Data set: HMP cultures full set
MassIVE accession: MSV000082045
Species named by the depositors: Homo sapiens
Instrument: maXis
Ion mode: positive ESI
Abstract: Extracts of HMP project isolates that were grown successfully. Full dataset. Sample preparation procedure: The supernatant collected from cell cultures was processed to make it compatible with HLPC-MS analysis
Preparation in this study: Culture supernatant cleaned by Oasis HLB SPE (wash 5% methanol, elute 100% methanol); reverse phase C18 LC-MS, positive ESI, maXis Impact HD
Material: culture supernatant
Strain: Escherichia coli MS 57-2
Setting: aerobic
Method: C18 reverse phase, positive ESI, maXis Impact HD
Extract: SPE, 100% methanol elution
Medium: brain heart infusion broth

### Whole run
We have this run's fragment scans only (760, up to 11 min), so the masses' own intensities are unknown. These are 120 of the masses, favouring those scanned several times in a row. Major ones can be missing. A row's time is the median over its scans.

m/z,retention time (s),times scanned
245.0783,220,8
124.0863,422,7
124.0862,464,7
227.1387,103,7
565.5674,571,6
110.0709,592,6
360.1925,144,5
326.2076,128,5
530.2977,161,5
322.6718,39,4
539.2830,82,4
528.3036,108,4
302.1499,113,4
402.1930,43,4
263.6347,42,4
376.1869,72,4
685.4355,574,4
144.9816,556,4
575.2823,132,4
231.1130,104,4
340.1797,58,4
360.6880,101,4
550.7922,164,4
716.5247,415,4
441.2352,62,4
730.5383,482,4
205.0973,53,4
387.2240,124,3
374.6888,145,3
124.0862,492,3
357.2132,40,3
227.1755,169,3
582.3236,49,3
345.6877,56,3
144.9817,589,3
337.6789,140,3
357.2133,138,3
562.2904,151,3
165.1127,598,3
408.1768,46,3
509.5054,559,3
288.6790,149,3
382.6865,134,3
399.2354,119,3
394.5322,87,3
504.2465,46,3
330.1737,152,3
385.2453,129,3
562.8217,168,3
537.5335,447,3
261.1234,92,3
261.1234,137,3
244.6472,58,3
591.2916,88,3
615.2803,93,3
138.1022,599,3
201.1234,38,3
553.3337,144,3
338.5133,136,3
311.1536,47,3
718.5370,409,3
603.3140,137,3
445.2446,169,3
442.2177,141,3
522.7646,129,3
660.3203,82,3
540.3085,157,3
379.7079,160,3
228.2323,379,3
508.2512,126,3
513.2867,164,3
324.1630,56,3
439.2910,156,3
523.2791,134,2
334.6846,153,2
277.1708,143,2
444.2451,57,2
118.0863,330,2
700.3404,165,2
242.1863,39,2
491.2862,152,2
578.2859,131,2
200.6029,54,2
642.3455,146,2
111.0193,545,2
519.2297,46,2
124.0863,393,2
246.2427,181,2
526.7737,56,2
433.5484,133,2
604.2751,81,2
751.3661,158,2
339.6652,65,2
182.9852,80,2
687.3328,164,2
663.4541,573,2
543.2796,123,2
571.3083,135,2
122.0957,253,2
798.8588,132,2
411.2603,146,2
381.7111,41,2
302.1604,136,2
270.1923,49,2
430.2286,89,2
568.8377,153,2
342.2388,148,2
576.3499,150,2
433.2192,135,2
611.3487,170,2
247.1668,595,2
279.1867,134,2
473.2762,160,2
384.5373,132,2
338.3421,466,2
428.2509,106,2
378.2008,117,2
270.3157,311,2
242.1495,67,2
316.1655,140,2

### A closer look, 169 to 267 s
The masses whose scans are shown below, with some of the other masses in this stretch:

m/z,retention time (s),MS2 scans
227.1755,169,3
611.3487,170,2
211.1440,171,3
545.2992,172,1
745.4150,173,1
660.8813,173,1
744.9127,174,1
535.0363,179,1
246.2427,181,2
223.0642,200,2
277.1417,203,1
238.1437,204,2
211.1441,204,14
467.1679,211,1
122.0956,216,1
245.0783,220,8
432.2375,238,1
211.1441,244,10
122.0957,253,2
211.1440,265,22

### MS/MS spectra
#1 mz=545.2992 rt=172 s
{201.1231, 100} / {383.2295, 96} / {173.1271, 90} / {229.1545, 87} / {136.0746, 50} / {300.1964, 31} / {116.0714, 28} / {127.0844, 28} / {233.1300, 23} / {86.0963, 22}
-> Fragments with one fitting formula: 116.0714 C5H10NO2+, 86.0963 C5H12N+.

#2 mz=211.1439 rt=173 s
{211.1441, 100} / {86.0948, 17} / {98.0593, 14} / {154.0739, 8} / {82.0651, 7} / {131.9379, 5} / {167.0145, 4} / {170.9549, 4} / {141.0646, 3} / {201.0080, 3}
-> Likely formula C11H18N2O2 ([M+H]+, ion C11H19N2O2+).

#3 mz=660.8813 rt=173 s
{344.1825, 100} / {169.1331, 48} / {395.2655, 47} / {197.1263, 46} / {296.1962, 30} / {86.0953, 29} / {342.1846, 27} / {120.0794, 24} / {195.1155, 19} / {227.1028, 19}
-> Fragments with one fitting formula: 86.0953 C5H12N+.

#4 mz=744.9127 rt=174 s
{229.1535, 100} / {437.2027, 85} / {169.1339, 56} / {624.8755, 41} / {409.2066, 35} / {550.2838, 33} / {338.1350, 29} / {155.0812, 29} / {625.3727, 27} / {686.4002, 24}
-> Fragments with one fitting formula: 169.1339 C9H17N2O+.

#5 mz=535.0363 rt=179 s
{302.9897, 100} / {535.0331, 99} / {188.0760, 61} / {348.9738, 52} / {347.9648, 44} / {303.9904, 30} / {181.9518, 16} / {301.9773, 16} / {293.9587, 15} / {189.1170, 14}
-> Unknown.

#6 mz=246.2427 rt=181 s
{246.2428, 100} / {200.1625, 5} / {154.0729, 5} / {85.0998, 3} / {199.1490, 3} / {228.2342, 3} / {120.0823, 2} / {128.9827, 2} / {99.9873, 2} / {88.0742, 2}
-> Ion formula probably C14H32NO2+.

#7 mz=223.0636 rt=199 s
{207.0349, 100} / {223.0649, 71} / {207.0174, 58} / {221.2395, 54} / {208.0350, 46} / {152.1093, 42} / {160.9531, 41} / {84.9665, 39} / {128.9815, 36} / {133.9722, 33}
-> Likely siloxane background ion. This scan alone may not settle the call.

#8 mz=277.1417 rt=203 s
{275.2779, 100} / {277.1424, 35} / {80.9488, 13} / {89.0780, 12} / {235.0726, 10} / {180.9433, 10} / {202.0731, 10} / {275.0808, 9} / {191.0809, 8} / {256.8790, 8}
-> Composition C14H22NaO4+; not identified further. Another ion of the same compound would help confirm this. Some main peaks are unassigned, so the spectrum may be mixed.

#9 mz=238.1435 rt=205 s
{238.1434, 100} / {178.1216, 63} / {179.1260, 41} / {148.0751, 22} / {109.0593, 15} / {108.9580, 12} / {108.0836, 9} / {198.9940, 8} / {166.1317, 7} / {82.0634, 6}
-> Composition C13H20NO3+; not identified further. This scan alone may not settle the call.

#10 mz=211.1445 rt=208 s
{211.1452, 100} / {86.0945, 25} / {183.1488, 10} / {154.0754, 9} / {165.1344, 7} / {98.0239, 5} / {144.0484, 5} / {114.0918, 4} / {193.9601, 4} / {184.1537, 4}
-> Likely formula C11H18N2O2 ([M+H]+, ion C11H19N2O2+).

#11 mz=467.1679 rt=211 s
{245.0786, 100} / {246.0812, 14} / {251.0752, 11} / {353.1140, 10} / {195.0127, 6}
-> Likely metal adduct ion.

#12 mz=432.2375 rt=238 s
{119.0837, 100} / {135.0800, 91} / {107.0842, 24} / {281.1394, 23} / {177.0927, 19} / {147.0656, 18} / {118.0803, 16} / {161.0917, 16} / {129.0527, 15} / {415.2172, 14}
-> Composition C24H34NO6+; not identified further.

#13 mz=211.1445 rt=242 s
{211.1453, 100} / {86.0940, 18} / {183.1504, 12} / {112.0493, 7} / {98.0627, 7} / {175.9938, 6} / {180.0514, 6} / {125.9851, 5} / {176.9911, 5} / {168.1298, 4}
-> Likely formula C11H18N2O2 ([M+H]+, ion C11H19N2O2+).

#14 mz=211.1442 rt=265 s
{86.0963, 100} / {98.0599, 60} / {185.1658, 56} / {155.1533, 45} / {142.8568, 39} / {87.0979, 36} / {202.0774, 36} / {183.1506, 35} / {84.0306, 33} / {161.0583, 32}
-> Fragments with one fitting formula: 155.1533 C9H19N2+, 86.0963 C5H12N+.

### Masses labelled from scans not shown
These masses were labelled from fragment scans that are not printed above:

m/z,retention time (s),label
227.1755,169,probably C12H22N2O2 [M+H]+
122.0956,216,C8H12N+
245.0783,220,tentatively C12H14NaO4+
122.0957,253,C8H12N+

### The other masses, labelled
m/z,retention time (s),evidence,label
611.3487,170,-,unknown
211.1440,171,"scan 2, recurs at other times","probably C11H18N2O2 [M+H]+ (perhaps background, or a peak's tail)"
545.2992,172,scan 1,unknown
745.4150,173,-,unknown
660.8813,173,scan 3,unknown
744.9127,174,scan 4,unknown
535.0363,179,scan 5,unknown
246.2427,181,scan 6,tentatively C14H32NO2+
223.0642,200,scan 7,probably a siloxane background ion
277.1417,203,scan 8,probably C14H22NaO4+ (the spectrum may be mixed)
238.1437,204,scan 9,probably C13H20NO3+
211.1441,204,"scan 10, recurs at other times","probably C11H18N2O2 [M+H]+ (perhaps background, or a peak's tail)"
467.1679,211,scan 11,probably a metal adduct ion
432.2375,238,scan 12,probably C24H34NO6+
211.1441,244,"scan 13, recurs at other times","probably C11H18N2O2 [M+H]+ (perhaps background, or a peak's tail)"
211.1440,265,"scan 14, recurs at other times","unknown (perhaps background, or a peak's tail)"